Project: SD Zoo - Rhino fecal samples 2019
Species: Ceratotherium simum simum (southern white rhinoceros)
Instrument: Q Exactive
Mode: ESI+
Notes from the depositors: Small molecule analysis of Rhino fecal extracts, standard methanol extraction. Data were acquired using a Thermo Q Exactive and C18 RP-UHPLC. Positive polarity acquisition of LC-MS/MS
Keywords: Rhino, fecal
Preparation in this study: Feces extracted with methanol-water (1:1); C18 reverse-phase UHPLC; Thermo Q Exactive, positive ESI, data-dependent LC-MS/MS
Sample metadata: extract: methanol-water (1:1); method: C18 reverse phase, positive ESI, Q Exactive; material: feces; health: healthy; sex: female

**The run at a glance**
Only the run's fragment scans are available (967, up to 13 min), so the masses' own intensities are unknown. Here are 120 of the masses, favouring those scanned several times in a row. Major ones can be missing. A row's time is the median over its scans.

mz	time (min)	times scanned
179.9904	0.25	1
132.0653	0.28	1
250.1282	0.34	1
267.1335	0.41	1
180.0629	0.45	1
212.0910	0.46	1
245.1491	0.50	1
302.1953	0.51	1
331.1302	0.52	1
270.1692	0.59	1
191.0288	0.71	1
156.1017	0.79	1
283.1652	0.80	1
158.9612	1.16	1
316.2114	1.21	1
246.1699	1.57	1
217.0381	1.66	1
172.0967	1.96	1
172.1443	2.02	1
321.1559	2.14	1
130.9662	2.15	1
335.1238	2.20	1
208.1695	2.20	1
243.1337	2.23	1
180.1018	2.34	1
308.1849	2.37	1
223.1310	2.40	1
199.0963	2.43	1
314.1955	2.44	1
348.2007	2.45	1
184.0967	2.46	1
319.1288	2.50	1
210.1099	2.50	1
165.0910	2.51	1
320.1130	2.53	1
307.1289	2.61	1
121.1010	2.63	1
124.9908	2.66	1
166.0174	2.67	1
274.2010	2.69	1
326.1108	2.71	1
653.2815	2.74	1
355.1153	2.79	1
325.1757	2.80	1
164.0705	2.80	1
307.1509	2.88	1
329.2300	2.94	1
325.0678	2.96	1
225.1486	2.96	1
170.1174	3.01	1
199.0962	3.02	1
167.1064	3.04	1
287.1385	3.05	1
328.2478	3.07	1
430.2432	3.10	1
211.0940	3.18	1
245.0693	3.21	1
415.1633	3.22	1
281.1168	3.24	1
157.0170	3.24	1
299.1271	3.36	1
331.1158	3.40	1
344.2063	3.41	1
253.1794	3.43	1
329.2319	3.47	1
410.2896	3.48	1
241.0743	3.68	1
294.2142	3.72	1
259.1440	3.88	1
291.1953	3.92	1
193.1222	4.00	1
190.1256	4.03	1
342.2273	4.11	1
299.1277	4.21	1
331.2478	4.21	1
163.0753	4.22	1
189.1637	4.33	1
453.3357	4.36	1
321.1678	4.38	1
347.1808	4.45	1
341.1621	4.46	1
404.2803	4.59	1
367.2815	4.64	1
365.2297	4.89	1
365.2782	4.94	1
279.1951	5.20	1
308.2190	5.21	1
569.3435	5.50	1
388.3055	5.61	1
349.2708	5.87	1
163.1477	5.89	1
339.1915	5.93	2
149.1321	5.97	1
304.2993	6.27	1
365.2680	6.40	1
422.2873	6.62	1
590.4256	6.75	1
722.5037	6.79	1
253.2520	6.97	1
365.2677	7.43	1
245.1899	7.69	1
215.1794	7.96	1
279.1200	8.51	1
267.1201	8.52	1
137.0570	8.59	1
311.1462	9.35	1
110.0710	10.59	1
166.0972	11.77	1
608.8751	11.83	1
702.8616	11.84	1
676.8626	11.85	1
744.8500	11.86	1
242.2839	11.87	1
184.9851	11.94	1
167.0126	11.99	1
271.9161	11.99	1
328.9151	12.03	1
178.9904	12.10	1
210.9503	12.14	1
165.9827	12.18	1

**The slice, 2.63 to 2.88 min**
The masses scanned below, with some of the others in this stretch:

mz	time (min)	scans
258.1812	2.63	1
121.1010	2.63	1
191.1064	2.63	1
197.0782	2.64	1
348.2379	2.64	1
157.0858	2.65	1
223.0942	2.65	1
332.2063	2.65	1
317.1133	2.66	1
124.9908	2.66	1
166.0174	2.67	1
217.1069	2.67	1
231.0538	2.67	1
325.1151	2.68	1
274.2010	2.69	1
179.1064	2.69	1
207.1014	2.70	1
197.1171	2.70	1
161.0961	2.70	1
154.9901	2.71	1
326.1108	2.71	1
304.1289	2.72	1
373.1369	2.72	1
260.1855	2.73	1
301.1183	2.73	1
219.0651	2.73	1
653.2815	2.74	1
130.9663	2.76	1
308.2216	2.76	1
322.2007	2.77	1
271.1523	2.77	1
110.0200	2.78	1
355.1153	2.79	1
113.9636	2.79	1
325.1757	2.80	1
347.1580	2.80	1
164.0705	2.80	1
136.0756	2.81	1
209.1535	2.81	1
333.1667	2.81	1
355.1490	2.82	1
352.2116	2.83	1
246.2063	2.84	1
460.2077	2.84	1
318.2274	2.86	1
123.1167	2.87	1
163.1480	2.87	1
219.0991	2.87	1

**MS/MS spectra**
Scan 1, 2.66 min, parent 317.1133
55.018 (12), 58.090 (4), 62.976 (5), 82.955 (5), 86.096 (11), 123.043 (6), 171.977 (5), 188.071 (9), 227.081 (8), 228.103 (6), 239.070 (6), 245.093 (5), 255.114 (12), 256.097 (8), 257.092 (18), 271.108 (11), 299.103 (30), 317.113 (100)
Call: Ion formula probably C16H17N2O5+. Estimated probability 0.74.
Fragment ions: 317.113 C16H17N2O5+ precursor | 299.103 C16H15N2O4+ (loss of H2O) | 271.108 C15H15N2O3+ (loss of CH2O2) | 257.092 C14H13N2O3+ (loss of C2H4O2) | 256.097 C15H14NO3+ (loss of CH3NO2) | 245.093 C13H13N2O3+ (loss of C3H4O2) | 239.070 C15H11O3+ (loss of CH6N2O2) | 227.081 C13H11N2O2+ (loss of C3H6O3) | 188.071 C11H10NO2+ | 123.043 C7H7O2+ | 55.018 C3H3O+

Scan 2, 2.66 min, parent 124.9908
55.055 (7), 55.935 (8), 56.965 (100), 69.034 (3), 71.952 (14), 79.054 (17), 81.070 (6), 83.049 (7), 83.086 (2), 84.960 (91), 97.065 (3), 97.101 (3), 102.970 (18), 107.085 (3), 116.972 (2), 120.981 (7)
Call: Likely inorganic or metal-containing ion. Estimated probability 0.80.

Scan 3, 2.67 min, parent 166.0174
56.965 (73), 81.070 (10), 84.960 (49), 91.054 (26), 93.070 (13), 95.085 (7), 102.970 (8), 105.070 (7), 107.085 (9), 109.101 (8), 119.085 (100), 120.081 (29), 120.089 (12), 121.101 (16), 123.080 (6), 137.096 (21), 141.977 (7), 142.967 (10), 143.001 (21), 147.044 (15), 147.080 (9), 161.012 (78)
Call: Likely calcium adduct ion: CaC6H8NO2+. Estimated probability 0.61.

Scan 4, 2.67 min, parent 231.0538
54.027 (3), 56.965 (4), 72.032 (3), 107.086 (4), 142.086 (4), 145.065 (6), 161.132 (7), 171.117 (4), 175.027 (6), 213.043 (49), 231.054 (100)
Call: Likely metal adduct ion. A better scan would help confirm this. Estimated probability 0.93.

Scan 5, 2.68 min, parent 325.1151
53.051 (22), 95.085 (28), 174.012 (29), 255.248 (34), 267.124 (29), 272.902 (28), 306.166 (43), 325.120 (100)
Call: The ion is C16H18N2NaO4+. Another ion of the same compound would help confirm this.

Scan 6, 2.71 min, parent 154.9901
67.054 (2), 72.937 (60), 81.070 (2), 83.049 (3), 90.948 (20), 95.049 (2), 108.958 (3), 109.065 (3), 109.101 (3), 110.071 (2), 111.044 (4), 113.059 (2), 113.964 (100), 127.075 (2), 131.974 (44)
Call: Likely inorganic or metal-containing ion. Estimated probability 0.80.

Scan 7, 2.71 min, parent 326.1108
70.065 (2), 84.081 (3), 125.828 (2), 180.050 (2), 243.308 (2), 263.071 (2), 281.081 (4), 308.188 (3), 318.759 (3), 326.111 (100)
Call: Ion formula probably C15H17N3NaO4+. Another ion of the same compound would help confirm this.

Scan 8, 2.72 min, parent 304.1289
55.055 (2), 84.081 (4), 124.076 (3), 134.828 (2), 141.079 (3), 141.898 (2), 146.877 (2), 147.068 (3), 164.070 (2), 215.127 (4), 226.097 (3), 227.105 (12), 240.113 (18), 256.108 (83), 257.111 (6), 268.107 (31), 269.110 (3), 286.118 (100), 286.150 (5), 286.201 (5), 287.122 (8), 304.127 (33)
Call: Ion formula probably C15H18N3O4+. Estimated probability 0.84.
Fragment ions: 304.127 C15H18N3O4+ precursor | 286.118 C15H16N3O3+ (loss of H2O) | 268.107 C15H14N3O2+ (loss of 2 H2O) | 256.108 C14H14N3O2+ (loss of CH4O2) | 240.113 C14H14N3O+ (loss of CH2O2 + H2O) | 227.105 C13H13N3O+•

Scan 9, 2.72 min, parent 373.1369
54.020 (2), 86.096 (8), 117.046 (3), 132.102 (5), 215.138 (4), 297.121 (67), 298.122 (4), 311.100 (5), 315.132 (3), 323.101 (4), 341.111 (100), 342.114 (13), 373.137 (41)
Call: Ion C17H22N2NaO6+, likely [M+Na]+ of C17H22N2O6; structure open. Another ion of the same compound would help confirm this. Estimated probability 0.73.
Fragment ions: 373.137 C17H22N2NaO6+ precursor | 341.111 C16H18N2NaO5+ (loss of CH4O) | 311.100 C15H16N2NaO4+ (loss of C2H6O2) | 297.121 C15H18N2NaO3+ (loss of C2H4O3) | 215.138 C10H19N2O3+ | 132.102 C6H14NO2+ | 86.096 C5H12N+

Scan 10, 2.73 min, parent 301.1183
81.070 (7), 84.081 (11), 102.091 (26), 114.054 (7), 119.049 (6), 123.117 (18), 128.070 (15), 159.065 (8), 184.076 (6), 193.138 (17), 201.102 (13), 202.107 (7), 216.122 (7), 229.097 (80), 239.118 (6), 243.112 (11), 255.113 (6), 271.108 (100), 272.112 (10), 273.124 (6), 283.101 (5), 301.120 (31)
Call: Ion formula probably C16H17N2O4+. Another ion of the same compound would help confirm this. Estimated probability 0.70.
Fragment ions: 301.120 C16H17N2O4+ precursor | 273.124 C15H17N2O3+ (loss of CO) | 271.108 C15H15N2O3+ (loss of CH2O) | 255.113 C15H15N2O2+ (loss of CH2O2) | 243.112 C14H15N2O2+ (loss of C2H2O2) | 239.118 C15H15N2O+ (loss of CH2O3) | 229.097 C13H13N2O2+ (loss of C3H4O2) | 201.102 C12H13N2O+ | 184.076 C12H10NO+ | 159.065 C7H11O4+ | 128.070 C6H10NO2+ | 119.049 C8H7O+ | 114.054 C5H8NO2+ | 84.081 C5H10N+ | 81.070 C6H9+

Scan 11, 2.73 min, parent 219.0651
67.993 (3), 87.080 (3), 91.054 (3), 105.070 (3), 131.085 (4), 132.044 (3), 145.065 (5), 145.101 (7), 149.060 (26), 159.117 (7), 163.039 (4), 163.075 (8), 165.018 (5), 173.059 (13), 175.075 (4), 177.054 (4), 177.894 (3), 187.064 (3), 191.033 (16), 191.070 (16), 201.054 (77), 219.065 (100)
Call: Ion C12H11O4+, likely [M+H]+ of C12H10O4; structure open. Estimated probability 0.72.
Fragment ions: 219.065 C12H11O4+ precursor | 201.054 C12H9O3+ (loss of H2O) | 191.070 C11H11O3+ (loss of CO) | 191.033 C10H7O4+ (loss of C2H4) | 177.054 C10H9O3+ (loss of C2H2O) | 175.075 C11H11O2+ (loss of CO2) | 173.059 C11H9O2+ (loss of CH2O2) | 165.018 C8H5O4+ (loss of C4H6) | 163.075 C10H11O2+ (loss of C2O2) | 163.039 C9H7O3+ (loss of C3H4O) | 149.060 C9H9O2+ (loss of C3H2O2) | 145.065 C10H9O+ (loss of C2H2O3) | 131.085 C10H11+ (loss of C2O4) | 91.054 C7H7+

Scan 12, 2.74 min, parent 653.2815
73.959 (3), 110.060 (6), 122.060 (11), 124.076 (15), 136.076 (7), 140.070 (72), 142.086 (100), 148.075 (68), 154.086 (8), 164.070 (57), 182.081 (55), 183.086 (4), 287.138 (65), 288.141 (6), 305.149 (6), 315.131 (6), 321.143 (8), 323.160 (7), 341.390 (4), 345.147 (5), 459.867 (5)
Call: Ion formula probably C33H41N4O10+. Estimated probability 0.52.
Fragment ions: 323.160 C16H23N2O5+ | 305.149 C16H21N2O4+ | 287.138 C16H19N2O3+ | 182.081 C9H12NO3+ | 164.070 C9H10NO2+ | 154.086 C8H12NO2+ | 148.075 C9H10NO+ | 142.086 C7H12NO2+ | 140.070 C7H10NO2+ | 136.076 C8H10NO+ | 124.076 C7H10NO+ | 122.060 C7H8NO+ | 110.060 C6H8NO+

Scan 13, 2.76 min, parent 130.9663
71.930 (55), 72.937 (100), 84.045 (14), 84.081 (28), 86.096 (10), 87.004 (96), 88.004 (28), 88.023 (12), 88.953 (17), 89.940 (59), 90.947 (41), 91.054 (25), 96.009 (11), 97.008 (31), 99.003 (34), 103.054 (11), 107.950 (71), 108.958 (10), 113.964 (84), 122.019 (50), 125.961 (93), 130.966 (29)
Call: Likely iron adduct ion: FeC2H5NO2+. Estimated probability 0.97.

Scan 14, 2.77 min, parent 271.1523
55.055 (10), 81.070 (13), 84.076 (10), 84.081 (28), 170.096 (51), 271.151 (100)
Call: Fragments with one fitting formula: 84.081 C5H10N+, 81.070 C6H9+, 55.055 C4H7+. Possible markers: 84.081 (lysine or pipecolate immonium).

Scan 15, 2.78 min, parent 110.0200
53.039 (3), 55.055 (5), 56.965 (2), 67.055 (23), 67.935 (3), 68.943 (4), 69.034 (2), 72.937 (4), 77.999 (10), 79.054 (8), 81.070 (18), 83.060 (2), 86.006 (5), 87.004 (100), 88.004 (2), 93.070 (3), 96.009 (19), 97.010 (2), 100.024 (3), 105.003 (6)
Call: Likely inorganic or metal-containing ion. A better scan would help confirm this. Estimated probability 0.90.

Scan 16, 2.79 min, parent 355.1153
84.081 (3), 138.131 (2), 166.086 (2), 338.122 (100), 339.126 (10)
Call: Ion formula probably C18H20NaO6+. Another ion of the same compound would help confirm this. Much of the strong signal is not assigned to this ion.

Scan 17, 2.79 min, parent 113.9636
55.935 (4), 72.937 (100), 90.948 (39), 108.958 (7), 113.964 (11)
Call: Likely iron adduct ion: FeC2H4NO+. Estimated probability 0.97.

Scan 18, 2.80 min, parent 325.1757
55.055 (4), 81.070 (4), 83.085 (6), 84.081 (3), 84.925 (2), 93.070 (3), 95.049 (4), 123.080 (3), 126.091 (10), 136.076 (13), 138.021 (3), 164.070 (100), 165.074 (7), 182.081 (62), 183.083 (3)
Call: Ion C16H25N2O5+, likely [M+H]+ of C16H24N2O5; structure open. A better scan would help confirm this. Estimated probability 0.71.
Fragment ions: 182.081 C9H12NO3+ | 164.070 C9H10NO2+ | 136.076 C8H10NO+ | 126.091 C7H12NO+ | 83.085 C6H11+

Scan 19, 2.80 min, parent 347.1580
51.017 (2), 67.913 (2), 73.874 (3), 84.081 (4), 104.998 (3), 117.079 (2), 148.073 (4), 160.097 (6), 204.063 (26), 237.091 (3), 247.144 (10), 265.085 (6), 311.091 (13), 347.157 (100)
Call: Elutes with scan 18, and the two masses fit one molecule, C16H24N2O5, as [M+H]+ there and [M+Na]+ here. Going by this scan only: Fragments with one fitting formula: 160.097 C7H14NO3+, 84.081 C5H10N+.

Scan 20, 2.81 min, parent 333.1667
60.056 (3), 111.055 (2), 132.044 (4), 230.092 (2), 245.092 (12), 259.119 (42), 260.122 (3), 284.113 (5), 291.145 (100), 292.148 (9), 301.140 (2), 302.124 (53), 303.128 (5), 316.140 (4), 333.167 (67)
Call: Ion C15H21N6O3+, likely [M+H]+ of C15H20N6O3; structure open. Estimated probability 0.70.
Fragment ions: 333.167 C15H21N6O3+ precursor | 316.140 C15H18N5O3+ (loss of NH3) | 302.124 C14H16N5O3+ (loss of CH5N) | 291.145 C14H19N4O3+ (loss of CH2N2) | 284.113 C14H14N5O2+ | 259.119 C13H15N4O2+ (loss of C2H6N2O) | 245.092 C13H13N2O3+ (loss of C2H8N4)

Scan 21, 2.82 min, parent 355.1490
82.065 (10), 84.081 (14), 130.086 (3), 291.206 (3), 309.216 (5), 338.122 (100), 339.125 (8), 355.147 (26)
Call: Appears at about the same time as scan 20, and together they fit one molecule, C15H20N6O3, as [M+H]+ there and [M+Na]+ here. The ion is then C15H20N6NaO3+.
Fragment ions: 355.147 C15H20N6NaO3+ precursor | 338.122 C15H17N5NaO3+ (loss of NH3) | 84.081 C5H10N+ | 82.065 C5H8N+

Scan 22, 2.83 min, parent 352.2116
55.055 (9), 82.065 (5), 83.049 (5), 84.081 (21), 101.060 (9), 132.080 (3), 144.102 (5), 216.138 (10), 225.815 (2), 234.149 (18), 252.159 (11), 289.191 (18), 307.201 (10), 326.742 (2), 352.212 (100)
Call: Ion formula probably C19H30NO5+. A better scan would help confirm this. Estimated probability 0.69.
Fragment ions: 352.212 C19H30NO5+ precursor | 252.159 C14H22NO3+ | 234.149 C14H20NO2+ | 216.138 C14H18NO+ | 144.102 C7H14NO2+ | 132.080 C9H10N+ | 101.060 C5H9O2+ | 84.081 C5H10N+ | 83.049 C5H7O+ | 82.065 C5H8N+ | 55.055 C4H7+

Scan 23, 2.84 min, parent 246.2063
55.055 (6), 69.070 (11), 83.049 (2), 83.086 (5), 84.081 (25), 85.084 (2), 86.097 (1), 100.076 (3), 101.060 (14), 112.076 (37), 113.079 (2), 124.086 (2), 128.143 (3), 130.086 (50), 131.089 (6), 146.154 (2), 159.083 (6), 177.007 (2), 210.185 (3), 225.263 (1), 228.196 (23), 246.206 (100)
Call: Ion C13H28NO3+, likely [M+H]+ of C13H27NO3; structure open. Estimated probability 0.99.
Fragment ions: 246.206 C13H28NO3+ precursor | 228.196 C13H26NO2+ (loss of H2O) | 210.185 C13H24NO+ (loss of 2 H2O) | 146.154 C8H20NO+ | 130.086 C6H12NO2+ | 128.143 C8H18N+ | 112.076 C6H10NO+ | 101.060 C5H9O2+ | 100.076 C5H10NO+ | 84.081 C5H10N+ | 83.086 C6H11+ | 83.049 C5H7O+ | 69.070 C5H9+ | 55.055 C4H7+

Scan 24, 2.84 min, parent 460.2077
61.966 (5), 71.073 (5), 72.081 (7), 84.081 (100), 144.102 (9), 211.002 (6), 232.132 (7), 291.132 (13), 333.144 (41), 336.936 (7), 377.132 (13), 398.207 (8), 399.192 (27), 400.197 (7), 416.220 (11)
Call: Fragments with one fitting formula: 144.102 C7H14NO2+, 84.081 C5H10N+, 72.081 C4H10N+. Possible markers: 84.081 (lysine or pipecolate immonium).

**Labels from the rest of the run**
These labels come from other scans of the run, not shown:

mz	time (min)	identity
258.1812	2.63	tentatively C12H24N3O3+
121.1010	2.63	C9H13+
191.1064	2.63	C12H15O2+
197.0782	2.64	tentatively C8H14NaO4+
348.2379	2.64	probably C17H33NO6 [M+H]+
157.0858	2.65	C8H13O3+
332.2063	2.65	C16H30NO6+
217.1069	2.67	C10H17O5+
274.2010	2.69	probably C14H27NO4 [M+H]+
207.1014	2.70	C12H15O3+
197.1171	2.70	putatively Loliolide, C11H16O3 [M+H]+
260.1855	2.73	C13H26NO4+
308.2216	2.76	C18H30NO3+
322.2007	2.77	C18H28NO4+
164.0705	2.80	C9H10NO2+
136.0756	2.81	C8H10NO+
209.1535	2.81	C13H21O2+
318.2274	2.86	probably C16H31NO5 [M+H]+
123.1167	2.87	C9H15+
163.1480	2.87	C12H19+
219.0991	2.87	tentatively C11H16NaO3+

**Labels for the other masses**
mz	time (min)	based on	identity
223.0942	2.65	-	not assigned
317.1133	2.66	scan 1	tentatively C16H17N2O5+
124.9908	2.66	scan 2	probably an inorganic or metal-containing ion
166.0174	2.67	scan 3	probably a calcium adduct ion
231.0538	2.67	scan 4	probably a metal adduct ion
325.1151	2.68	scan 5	probably C16H18N2NaO4+
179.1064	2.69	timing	probably [M+H-H2O]+ of the molecule that gives 197.1171 (putatively Loliolide)
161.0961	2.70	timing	probably [M+H-2H2O]+ of the molecule that gives 197.1171 (putatively Loliolide)
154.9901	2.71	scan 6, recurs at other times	probably an inorganic or metal-containing ion (perhaps background, or a peak's tail)
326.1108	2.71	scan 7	tentatively C15H17N3NaO4+
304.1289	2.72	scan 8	tentatively C15H18N3O4+
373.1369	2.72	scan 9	probably C17H22N2O6 [M+Na]+
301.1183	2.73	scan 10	tentatively C16H17N2O4+
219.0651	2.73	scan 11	probably C12H10O4 [M+H]+
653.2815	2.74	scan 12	tentatively C33H41N4O10+
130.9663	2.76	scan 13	probably an iron adduct ion
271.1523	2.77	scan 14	not assigned
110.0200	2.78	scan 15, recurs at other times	probably an inorganic or metal-containing ion (perhaps background, or a peak's tail)
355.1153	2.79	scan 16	tentatively C18H20NaO6+ (the spectrum may be mixed)
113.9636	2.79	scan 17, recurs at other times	probably an iron adduct ion (perhaps background, or a peak's tail)
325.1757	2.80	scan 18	probably C16H24N2O5 [M+H]+
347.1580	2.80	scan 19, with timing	probably [M+Na]+ of the molecule that gives 325.1757 (C16H24N2O5)
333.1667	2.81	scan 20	probably C15H20N6O3 [M+H]+
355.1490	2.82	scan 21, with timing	probably [M+Na]+ of the molecule that gives 333.1667 (C15H20N6O3)
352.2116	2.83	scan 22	tentatively C19H30NO5+
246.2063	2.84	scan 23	probably C13H27NO3 [M+H]+
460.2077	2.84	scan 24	not assigned

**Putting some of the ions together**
- At 2.70 min, 3 masses probably come from one molecule, putatively Loliolide (C11H16O3): 197.1171 [M+H]+, 179.1064 [M+H-H2O]+ and 161.0961 [M+H-2H2O]+.
- At 2.80 min, 2 masses probably come from one molecule, C16H24N2O5: 325.1757 [M+H]+ and 347.1580 [M+Na]+.
- At 2.81 min, 2 masses probably come from one molecule, C15H20N6O3: 333.1667 [M+H]+ and 355.1490 [M+Na]+.